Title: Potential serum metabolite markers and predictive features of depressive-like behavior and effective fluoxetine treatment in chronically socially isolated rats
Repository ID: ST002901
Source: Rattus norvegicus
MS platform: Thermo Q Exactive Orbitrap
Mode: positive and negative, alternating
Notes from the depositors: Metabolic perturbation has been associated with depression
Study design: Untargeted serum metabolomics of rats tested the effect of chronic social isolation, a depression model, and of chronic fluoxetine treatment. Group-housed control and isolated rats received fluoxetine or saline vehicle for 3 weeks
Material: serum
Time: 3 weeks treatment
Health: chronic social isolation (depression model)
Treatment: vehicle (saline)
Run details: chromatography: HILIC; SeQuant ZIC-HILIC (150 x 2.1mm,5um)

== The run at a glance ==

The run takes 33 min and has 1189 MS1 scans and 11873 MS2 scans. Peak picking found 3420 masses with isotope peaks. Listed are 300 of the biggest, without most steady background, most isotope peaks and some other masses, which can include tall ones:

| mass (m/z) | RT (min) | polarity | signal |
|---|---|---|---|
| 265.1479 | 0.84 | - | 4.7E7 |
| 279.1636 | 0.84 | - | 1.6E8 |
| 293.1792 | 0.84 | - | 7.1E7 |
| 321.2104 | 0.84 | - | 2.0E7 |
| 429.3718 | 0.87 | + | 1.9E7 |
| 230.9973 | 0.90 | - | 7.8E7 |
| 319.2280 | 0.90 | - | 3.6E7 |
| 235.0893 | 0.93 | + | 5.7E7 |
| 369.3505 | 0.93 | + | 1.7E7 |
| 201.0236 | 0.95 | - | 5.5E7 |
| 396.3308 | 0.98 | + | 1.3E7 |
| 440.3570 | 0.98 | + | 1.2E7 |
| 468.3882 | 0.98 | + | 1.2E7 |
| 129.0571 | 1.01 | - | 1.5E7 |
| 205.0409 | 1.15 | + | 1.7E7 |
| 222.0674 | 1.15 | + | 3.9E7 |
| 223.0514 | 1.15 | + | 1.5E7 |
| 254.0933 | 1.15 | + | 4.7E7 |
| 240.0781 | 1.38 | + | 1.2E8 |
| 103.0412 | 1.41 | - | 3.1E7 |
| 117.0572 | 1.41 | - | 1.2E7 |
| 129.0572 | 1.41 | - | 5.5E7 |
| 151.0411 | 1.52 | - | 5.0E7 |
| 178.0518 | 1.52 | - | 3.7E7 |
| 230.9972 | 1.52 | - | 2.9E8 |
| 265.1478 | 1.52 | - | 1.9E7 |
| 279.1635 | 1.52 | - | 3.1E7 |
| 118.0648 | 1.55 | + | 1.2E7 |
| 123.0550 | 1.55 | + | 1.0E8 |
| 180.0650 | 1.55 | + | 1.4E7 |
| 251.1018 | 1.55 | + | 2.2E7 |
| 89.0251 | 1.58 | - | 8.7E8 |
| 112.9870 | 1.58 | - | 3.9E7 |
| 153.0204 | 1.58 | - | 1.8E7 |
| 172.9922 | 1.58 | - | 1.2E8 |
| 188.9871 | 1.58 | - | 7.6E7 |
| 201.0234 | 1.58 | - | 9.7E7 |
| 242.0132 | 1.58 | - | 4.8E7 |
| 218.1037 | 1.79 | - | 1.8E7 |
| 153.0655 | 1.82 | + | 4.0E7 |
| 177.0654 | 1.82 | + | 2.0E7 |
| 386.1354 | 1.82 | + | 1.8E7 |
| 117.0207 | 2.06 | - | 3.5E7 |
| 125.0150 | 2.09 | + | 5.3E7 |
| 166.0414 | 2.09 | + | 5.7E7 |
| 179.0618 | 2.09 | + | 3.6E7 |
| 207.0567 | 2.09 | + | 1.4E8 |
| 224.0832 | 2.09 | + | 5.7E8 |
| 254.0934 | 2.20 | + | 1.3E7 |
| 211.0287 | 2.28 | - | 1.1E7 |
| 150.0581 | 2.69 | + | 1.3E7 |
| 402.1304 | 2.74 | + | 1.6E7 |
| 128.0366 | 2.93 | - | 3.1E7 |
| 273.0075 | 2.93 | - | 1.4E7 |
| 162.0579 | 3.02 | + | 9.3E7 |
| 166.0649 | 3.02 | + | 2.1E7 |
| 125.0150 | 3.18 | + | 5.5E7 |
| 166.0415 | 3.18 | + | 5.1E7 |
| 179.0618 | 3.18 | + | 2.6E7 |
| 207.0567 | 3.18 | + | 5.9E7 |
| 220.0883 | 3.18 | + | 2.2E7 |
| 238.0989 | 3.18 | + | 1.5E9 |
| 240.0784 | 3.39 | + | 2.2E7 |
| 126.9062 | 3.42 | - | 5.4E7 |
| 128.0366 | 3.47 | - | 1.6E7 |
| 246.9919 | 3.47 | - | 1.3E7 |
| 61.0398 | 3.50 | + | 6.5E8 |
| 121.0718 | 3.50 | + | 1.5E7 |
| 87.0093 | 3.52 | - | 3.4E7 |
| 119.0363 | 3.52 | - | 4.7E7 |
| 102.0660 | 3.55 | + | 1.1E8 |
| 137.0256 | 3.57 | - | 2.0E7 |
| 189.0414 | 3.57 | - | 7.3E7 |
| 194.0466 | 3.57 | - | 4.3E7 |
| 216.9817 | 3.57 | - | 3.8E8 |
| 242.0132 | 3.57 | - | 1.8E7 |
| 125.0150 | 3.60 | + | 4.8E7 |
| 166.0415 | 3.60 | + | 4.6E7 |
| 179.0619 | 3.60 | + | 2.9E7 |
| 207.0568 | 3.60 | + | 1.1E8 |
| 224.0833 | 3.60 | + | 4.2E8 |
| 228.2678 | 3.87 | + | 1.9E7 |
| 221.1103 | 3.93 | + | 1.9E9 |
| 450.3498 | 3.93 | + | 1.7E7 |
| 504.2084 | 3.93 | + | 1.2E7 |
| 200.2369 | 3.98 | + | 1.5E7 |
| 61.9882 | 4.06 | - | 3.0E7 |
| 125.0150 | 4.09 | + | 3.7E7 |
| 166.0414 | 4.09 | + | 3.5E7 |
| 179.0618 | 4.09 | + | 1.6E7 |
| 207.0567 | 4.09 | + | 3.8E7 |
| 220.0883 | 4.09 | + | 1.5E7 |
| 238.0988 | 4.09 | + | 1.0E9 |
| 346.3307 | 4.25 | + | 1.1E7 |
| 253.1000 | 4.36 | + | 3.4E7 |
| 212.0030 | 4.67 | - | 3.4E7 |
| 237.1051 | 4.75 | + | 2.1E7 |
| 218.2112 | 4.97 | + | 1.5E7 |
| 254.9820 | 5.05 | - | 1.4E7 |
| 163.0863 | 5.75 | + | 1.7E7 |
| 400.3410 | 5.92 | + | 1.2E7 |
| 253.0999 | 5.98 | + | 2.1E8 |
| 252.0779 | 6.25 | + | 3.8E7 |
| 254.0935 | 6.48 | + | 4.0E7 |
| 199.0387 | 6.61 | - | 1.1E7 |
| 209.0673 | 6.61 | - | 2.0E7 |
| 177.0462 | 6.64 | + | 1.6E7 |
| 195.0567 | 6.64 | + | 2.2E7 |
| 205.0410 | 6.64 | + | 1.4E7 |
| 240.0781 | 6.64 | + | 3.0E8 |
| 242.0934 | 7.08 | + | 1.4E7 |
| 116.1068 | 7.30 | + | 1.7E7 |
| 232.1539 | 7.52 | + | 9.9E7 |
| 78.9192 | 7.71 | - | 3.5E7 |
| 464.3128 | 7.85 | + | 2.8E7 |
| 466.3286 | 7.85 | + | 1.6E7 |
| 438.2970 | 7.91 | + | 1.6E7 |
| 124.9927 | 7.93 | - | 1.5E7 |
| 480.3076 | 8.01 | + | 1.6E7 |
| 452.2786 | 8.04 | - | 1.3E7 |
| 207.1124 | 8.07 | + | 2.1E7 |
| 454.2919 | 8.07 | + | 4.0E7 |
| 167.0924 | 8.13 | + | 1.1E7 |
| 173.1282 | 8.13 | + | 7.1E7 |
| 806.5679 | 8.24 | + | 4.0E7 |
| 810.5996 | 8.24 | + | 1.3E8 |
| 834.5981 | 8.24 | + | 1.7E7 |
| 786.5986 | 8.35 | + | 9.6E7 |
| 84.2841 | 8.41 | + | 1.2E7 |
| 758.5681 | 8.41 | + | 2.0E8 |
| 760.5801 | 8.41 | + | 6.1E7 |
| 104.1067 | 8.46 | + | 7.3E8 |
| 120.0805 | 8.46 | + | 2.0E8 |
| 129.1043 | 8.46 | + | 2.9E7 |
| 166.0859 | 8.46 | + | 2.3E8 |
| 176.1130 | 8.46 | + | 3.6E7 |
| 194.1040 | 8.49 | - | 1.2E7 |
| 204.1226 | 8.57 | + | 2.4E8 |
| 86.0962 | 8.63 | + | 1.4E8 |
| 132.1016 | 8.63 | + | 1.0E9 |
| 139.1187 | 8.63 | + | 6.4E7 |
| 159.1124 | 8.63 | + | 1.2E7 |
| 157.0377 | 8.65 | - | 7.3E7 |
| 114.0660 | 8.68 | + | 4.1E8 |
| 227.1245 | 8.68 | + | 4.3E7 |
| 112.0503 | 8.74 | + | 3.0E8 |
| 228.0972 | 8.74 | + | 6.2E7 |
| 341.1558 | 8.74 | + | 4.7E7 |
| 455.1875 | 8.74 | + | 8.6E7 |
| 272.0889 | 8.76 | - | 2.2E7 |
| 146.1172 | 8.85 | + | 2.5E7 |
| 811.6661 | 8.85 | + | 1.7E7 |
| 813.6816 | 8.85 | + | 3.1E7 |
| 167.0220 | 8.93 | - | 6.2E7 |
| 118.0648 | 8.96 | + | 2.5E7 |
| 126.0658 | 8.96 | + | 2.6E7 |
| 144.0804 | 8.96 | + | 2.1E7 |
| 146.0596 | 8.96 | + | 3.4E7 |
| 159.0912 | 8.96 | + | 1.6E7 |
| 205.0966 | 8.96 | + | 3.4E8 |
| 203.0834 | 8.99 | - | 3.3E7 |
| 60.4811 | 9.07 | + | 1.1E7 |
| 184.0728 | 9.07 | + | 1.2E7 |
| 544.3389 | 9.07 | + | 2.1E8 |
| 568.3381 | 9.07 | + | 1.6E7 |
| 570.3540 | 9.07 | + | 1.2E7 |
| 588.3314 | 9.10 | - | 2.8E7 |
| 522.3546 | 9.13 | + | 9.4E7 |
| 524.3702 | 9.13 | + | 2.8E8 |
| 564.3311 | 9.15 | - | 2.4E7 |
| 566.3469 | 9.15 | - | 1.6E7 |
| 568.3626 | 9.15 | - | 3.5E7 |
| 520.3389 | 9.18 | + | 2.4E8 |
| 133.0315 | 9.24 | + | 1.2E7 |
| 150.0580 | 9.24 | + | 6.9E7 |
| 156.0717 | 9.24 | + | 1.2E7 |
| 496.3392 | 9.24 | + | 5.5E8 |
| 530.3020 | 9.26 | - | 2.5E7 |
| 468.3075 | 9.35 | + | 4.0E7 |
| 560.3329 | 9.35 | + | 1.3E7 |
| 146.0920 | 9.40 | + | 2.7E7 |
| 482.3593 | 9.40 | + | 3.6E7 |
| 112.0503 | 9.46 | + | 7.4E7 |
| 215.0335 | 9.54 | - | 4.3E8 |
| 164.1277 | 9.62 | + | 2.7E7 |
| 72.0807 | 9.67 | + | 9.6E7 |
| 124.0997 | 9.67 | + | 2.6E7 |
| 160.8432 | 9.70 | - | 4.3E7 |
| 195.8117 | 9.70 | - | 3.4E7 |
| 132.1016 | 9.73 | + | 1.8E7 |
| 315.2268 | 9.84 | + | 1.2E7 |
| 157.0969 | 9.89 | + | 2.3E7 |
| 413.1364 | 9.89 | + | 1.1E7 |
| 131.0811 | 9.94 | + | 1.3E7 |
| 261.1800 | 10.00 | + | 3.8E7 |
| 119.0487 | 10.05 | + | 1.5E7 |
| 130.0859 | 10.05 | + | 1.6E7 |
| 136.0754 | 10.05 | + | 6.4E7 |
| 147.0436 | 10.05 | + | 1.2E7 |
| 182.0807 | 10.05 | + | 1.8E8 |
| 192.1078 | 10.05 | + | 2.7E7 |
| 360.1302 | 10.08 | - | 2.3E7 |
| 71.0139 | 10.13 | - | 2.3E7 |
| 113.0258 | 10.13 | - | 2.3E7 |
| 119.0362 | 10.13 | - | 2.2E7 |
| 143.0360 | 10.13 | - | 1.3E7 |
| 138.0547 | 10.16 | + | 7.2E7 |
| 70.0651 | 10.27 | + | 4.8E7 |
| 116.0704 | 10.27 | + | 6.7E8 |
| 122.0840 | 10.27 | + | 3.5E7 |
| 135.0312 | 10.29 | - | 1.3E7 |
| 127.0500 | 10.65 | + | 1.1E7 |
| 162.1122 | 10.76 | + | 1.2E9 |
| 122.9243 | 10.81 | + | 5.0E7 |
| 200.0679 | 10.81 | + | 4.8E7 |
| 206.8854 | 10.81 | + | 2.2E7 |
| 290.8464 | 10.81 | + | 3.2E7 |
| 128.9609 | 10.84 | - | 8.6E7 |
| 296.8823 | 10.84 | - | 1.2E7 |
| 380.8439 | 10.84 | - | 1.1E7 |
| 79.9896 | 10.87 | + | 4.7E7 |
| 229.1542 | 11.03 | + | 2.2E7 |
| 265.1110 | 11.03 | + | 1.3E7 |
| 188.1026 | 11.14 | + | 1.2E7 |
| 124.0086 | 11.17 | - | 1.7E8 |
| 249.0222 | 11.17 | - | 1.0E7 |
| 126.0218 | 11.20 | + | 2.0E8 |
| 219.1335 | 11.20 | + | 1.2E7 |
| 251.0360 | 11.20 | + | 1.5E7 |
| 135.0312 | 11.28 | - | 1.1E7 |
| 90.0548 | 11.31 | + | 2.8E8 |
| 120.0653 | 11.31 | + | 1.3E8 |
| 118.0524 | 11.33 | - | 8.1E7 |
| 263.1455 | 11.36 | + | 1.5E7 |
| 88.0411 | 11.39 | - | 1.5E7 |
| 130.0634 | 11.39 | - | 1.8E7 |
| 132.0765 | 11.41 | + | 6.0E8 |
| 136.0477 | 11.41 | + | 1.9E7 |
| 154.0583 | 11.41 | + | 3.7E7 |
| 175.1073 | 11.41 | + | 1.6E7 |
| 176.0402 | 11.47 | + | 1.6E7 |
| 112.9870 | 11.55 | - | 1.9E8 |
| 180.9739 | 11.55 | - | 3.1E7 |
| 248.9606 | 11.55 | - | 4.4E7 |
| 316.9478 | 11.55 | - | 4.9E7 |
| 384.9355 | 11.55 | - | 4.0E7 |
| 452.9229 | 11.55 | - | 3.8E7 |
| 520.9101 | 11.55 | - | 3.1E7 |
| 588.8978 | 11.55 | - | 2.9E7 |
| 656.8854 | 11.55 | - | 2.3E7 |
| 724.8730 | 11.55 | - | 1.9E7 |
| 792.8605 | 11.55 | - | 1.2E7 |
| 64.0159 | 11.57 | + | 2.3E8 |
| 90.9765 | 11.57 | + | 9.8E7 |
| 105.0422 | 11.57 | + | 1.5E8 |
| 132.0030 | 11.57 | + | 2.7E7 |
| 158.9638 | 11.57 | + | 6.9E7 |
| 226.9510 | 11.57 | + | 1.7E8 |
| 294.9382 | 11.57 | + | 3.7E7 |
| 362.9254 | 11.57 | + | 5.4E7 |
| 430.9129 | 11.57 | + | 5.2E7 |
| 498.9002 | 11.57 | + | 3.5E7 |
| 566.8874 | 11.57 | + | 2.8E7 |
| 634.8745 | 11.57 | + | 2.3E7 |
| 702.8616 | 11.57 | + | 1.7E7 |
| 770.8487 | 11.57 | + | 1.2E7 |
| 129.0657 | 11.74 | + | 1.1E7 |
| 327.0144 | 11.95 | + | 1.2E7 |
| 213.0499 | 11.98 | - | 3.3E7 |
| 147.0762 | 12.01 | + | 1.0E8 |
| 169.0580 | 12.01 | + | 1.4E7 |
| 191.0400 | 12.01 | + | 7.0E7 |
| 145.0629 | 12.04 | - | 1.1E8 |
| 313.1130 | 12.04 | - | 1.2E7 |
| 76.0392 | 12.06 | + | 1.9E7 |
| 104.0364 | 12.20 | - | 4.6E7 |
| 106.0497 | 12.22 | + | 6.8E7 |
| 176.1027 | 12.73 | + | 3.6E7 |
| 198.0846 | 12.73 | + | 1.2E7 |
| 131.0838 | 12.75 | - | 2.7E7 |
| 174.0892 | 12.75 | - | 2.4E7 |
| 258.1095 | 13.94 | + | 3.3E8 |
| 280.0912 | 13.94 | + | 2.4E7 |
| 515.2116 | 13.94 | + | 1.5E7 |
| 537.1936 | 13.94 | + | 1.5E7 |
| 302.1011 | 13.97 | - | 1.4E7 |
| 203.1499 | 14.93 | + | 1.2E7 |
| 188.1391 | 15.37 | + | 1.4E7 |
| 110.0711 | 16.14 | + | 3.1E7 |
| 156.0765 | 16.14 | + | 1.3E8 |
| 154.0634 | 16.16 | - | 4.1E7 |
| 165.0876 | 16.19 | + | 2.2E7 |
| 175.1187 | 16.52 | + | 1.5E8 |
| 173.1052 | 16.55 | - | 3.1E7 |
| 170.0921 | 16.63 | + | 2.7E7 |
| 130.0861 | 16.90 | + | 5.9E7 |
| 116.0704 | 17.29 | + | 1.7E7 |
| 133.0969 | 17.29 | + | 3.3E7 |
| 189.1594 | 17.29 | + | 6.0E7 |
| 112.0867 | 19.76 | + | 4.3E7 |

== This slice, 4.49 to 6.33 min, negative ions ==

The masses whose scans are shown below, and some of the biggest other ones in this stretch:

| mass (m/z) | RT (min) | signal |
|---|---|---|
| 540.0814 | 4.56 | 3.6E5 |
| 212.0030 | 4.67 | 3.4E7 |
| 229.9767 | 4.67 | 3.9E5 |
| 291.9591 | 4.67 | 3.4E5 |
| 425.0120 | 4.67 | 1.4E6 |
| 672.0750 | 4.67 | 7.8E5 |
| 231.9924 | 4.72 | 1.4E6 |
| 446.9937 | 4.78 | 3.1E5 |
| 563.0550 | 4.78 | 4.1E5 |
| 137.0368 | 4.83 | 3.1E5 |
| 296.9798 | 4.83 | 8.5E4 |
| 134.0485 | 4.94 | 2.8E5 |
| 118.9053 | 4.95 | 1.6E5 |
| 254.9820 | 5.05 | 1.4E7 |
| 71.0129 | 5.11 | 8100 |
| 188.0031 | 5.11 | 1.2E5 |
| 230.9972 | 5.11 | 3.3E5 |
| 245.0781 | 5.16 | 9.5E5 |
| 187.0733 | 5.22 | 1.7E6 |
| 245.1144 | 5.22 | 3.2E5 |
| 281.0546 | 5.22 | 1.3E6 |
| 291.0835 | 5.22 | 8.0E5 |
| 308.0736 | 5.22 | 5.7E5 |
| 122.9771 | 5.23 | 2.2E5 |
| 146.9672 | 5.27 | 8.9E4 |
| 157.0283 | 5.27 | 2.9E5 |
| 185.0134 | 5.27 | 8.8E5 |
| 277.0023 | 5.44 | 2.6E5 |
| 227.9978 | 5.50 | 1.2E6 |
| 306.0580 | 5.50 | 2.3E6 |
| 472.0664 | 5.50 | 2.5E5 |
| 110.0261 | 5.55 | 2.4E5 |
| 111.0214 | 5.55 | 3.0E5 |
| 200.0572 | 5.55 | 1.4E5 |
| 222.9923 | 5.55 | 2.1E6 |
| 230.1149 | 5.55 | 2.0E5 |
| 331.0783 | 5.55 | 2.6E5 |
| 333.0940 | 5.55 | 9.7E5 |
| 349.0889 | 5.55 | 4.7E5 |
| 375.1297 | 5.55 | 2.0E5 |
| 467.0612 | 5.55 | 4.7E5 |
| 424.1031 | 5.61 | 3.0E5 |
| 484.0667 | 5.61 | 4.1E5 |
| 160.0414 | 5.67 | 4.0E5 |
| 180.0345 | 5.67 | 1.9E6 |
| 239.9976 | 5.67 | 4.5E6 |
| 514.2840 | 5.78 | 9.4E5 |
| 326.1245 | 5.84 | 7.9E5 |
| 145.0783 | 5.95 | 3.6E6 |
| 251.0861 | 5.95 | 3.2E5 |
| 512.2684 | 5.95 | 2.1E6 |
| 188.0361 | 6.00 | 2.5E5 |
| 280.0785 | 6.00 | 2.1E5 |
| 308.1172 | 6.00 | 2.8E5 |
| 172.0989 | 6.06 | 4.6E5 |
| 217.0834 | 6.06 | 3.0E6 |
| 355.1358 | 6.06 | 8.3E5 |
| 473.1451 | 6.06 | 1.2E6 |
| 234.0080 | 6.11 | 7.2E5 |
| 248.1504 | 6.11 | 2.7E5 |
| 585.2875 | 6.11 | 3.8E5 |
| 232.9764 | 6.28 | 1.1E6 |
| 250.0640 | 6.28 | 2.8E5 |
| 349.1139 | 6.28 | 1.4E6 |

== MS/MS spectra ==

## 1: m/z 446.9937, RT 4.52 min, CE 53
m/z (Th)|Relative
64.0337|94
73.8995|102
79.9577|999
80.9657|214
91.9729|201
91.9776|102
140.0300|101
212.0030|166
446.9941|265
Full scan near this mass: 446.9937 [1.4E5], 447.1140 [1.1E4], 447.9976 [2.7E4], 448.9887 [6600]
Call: Reads as inorganic or metal-containing ion.

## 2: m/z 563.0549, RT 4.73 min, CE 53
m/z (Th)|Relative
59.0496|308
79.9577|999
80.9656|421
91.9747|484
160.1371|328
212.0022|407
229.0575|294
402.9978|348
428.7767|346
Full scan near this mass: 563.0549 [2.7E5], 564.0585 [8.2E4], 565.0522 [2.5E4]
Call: Reads as inorganic or metal-containing ion.

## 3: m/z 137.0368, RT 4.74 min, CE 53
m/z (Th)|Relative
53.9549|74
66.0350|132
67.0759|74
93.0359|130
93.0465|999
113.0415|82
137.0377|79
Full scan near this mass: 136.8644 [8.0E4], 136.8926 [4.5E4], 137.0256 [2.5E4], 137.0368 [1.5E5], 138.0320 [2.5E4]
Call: Tentative composition C6H5N2O2-.
Peak formulas, by exact mass: 66.0350 C4H4N- (C2HNO2 lost); 93.0465 C5H5N2- (CO2 lost); 137.0377 precursor

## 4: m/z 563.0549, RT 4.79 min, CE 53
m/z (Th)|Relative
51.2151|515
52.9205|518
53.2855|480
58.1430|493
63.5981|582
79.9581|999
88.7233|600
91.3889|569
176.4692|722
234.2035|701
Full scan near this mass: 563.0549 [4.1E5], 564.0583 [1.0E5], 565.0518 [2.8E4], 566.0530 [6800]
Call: Reads as inorganic or metal-containing ion. A better scan would help confirm this.

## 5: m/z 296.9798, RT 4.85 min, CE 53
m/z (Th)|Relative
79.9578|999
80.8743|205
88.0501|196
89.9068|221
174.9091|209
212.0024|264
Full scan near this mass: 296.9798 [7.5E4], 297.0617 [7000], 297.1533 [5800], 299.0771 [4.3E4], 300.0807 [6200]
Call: Reads as inorganic or metal-containing ion.

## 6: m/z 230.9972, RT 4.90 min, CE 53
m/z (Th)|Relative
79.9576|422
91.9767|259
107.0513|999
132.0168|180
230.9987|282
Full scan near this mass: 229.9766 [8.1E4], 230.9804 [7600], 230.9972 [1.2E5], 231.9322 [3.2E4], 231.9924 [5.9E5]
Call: Tentative composition C8H7O6S-.
Peak formulas, by exact mass: 107.0513 C7H7O-; 230.9987 precursor

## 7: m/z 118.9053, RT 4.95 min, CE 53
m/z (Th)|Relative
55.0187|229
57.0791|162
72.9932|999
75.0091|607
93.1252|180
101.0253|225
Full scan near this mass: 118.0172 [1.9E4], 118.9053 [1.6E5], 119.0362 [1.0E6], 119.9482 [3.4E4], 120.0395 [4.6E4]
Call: No formula scored well. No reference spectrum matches. The spectrum may be mixed.

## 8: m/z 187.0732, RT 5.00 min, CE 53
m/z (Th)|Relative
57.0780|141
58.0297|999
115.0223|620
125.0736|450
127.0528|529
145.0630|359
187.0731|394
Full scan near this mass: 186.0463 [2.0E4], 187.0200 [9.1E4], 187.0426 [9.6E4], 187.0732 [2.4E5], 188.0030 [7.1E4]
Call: The ion is C7H11N2O4-.

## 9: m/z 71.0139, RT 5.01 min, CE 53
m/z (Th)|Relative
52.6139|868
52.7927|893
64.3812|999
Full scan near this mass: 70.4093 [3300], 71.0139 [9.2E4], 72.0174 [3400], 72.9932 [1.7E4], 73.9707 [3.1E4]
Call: Tentative composition C3H3O2-. Another ion of the same compound would help confirm this. Much of the strong signal is not assigned to this ion.

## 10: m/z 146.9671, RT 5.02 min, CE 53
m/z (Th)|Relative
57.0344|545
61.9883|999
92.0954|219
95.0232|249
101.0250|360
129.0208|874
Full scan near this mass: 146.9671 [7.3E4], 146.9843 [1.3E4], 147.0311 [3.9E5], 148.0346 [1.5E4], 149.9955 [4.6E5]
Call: No formula scored well. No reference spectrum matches. The spectrum may be mixed.

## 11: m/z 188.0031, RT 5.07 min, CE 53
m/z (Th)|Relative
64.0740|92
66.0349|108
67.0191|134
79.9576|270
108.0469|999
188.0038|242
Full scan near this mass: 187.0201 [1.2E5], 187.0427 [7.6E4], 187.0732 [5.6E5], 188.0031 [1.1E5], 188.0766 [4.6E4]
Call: Likely formula C6H7NO4S ([M-H]-, ion C6H6NO4S-).

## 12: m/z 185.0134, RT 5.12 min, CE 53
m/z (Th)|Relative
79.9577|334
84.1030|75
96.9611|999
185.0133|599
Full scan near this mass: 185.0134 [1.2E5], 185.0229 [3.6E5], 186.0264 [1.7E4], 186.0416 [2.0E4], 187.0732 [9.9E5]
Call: Tentative composition C4H11O4P2-. The spectrum may be mixed.

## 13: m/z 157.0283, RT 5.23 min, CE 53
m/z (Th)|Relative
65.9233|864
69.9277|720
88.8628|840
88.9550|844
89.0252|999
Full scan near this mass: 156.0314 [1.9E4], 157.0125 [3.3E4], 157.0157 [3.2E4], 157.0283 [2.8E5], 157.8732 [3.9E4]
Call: Reads as inorganic or metal-containing ion.

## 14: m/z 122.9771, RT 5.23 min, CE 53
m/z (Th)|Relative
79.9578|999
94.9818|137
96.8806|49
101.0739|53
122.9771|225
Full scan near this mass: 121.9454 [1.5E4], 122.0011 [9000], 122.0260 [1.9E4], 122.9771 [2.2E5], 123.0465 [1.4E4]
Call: Reads as inorganic or metal-containing ion.

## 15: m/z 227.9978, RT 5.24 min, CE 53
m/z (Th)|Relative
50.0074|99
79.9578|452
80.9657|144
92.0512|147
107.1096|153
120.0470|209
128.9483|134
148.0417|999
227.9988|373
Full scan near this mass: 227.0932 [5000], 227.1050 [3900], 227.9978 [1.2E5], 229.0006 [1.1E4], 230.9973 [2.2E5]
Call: Mass differences fit SO3 to 148.0417. No formula scored well. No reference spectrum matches.

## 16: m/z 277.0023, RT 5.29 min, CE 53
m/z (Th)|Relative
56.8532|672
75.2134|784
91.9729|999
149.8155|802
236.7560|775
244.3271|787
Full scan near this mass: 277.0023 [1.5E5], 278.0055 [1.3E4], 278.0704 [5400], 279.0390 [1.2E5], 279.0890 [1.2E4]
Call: The ion is C9H9O8S-. A better scan would help confirm this. Much of the strong signal is not assigned to this ion.

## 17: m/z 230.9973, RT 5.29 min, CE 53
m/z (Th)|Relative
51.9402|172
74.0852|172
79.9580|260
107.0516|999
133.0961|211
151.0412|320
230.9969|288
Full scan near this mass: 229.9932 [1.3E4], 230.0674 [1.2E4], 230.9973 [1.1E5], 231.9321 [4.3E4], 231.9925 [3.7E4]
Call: The ion is C8H7O6S-. A better scan would help confirm this.

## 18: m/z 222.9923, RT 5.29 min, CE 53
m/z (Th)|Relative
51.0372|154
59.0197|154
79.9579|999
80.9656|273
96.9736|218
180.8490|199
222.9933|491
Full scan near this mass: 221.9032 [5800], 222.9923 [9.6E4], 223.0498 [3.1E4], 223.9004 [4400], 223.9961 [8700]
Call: Reads as inorganic or metal-containing ion.

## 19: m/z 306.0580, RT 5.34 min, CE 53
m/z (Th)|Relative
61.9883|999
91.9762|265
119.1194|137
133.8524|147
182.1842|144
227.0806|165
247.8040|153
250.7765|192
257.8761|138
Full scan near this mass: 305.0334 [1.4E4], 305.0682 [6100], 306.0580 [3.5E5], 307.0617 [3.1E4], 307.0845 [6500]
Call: Ranked ion formulas (unconfirmed): C7H17NO10P-, score 0.20; C12H11F3NO5-, score 0.09. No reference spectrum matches.

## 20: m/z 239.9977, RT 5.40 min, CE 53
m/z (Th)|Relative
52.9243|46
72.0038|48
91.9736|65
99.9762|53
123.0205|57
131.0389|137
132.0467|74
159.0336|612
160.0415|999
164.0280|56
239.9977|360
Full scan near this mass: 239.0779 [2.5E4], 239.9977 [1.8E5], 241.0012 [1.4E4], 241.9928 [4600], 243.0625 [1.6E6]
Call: Tentative composition C9H6NO5S-.
Peak formulas, by exact mass: 131.0389 C8H5NO-•; 132.0467 C8H6NO-; 159.0336 C9H5NO2-•; 160.0415 C9H6NO2- (SO3 lost); 239.9977 precursor

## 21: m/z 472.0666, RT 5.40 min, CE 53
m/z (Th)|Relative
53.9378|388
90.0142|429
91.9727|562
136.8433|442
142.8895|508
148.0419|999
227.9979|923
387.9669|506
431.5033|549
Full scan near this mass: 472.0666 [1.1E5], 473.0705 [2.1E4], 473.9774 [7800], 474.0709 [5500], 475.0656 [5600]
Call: Reads as inorganic or metal-containing ion.

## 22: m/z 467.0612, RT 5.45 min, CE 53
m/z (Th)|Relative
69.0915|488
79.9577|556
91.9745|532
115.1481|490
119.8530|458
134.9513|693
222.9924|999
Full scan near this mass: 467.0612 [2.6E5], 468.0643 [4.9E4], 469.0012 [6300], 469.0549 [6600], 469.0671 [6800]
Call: Reads as inorganic or metal-containing ion. A better scan would help confirm this.

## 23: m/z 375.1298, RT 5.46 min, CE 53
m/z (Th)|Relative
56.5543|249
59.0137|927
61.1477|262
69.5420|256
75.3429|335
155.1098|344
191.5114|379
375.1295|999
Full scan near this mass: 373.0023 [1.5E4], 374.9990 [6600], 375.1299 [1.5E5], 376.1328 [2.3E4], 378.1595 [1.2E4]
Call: Tentative composition C16H23O10-. A better scan would help confirm this.

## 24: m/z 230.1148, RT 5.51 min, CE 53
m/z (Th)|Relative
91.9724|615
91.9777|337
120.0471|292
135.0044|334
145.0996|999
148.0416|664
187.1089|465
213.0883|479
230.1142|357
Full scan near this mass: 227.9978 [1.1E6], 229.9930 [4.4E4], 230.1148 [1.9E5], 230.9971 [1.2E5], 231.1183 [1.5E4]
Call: [M-H]- of C9H17N3O4; best candidate, uncertain: N-acetylhomocitrulline, CC(=O)NC(CCCCNC(N)=O)C(=O)O.
Chance of each structure for C9H17N3O4 [M-H]-: N-acetylhomocitrulline, CC(=O)NC(CCCCNC(N)=O)C(=O)O (65%); none of these (35%)
Peak formulas, by exact mass: 145.0996 C6H13N2O2- (C3H3NO2 lost); 148.0416 C8H6NO2-; 187.1089 C8H15N2O3- (HNCO lost); 213.0883 C9H13N2O4- (NH3 lost); 230.1142 precursor

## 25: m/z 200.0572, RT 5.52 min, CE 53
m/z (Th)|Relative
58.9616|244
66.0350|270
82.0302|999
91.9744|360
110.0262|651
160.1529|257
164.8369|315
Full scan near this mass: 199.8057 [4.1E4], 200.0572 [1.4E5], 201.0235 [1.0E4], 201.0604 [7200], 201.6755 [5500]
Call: No formula scored well. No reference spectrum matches.

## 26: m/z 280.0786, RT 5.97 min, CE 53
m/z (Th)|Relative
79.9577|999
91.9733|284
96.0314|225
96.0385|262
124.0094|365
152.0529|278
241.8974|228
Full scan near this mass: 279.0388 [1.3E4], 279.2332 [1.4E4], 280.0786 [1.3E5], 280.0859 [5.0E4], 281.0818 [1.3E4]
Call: Probably not a sample metabolite as such: calcium adduct ion, CaC13H19NOCl-.

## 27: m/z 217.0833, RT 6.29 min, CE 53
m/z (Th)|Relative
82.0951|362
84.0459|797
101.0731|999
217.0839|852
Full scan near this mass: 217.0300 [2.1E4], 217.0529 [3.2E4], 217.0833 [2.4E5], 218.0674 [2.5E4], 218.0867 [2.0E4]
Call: [M-H]- of C8H14N2O5; best candidate, uncertain: N-lactoylglutamine, CC(O)C(=O)NC(CCC(N)=O)C(=O)O. A better scan would help confirm this.
Chance of each structure for C8H14N2O5 [M-H]-: N-lactoylglutamine, CC(O)C(=O)NC(CCC(N)=O)C(=O)O (62%); none of these (38%)
Peak formulas, by exact mass: 84.0459 C4H6NO-; 101.0731 C4H9N2O-; 217.0839 precursor

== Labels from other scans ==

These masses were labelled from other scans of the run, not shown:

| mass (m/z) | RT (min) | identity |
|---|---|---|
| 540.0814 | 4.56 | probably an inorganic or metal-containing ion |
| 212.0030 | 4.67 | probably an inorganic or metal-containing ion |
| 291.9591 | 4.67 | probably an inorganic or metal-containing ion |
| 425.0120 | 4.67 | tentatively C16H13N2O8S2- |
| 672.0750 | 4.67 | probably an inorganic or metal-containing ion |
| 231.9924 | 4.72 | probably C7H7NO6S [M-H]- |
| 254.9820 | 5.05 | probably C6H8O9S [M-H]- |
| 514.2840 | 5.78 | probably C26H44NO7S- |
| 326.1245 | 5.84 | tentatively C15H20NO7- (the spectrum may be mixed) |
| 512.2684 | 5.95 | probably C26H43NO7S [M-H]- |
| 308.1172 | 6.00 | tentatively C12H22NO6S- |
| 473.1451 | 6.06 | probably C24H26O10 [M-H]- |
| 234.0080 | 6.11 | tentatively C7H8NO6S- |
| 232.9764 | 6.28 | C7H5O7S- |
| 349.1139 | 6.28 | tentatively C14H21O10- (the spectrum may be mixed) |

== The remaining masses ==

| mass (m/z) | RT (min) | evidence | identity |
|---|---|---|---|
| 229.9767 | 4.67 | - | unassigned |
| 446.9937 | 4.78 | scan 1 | probably an inorganic or metal-containing ion |
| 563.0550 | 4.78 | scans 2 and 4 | probably an inorganic or metal-containing ion |
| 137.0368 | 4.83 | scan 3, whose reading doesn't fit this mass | unassigned |
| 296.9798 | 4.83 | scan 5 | probably an inorganic or metal-containing ion |
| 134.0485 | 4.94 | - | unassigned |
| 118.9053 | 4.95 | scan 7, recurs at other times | unassigned (perhaps background, or a peak's tail) |
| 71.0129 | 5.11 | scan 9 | tentatively C3H3O2- (the spectrum may be mixed) |
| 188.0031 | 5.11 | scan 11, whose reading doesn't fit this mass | unassigned |
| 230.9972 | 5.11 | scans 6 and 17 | tentatively C8H7O6S- |
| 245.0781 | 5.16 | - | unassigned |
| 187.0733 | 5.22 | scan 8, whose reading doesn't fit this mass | unassigned |
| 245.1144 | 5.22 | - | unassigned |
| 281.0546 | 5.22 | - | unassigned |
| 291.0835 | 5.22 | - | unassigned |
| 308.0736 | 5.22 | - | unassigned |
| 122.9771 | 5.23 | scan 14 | probably an inorganic or metal-containing ion |
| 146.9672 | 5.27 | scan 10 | unassigned |
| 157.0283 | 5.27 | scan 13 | probably an inorganic or metal-containing ion |
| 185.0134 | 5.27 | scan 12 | tentatively C4H11O4P2- (the spectrum may be mixed) |
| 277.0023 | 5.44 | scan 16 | probably C9H9O8S- (the spectrum may be mixed) |
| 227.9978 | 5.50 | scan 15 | unassigned |
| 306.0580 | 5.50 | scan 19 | unassigned |
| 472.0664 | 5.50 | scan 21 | probably an inorganic or metal-containing ion |
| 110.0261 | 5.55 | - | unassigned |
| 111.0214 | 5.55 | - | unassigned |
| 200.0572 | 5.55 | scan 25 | unassigned |
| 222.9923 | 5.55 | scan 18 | probably an inorganic or metal-containing ion |
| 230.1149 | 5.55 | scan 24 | tentatively N-acetylhomocitrulline, C9H17N3O4 [M-H]- |
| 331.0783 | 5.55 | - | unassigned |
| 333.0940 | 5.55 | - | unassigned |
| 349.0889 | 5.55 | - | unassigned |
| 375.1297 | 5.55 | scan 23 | tentatively C16H23O10- |
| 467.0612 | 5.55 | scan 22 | probably an inorganic or metal-containing ion |
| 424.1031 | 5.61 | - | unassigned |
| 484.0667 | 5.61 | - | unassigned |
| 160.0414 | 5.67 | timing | probably an in-source fragment of the molecule that gives 239.9976 (tentatively C9H6NO5S-) |
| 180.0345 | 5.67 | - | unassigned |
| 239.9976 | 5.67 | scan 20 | tentatively C9H6NO5S- |
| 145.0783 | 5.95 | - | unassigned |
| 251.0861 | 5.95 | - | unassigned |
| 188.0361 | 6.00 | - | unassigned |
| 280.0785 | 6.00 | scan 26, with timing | probably [M+NO3]- of the molecule that gives 217.0834 (tentatively N-lactoylglutamine) |
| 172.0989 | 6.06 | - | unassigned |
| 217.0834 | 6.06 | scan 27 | tentatively N-lactoylglutamine, C8H14N2O5 [M-H]- |
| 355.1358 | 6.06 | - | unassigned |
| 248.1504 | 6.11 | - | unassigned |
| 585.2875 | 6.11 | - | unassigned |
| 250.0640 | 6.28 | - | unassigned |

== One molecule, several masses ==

- At 6.06 min, 2 masses probably come from one molecule, tentatively N-lactoylglutamine (C8H14N2O5): 217.0834 [M-H]- and 280.0785 [M+NO3]-.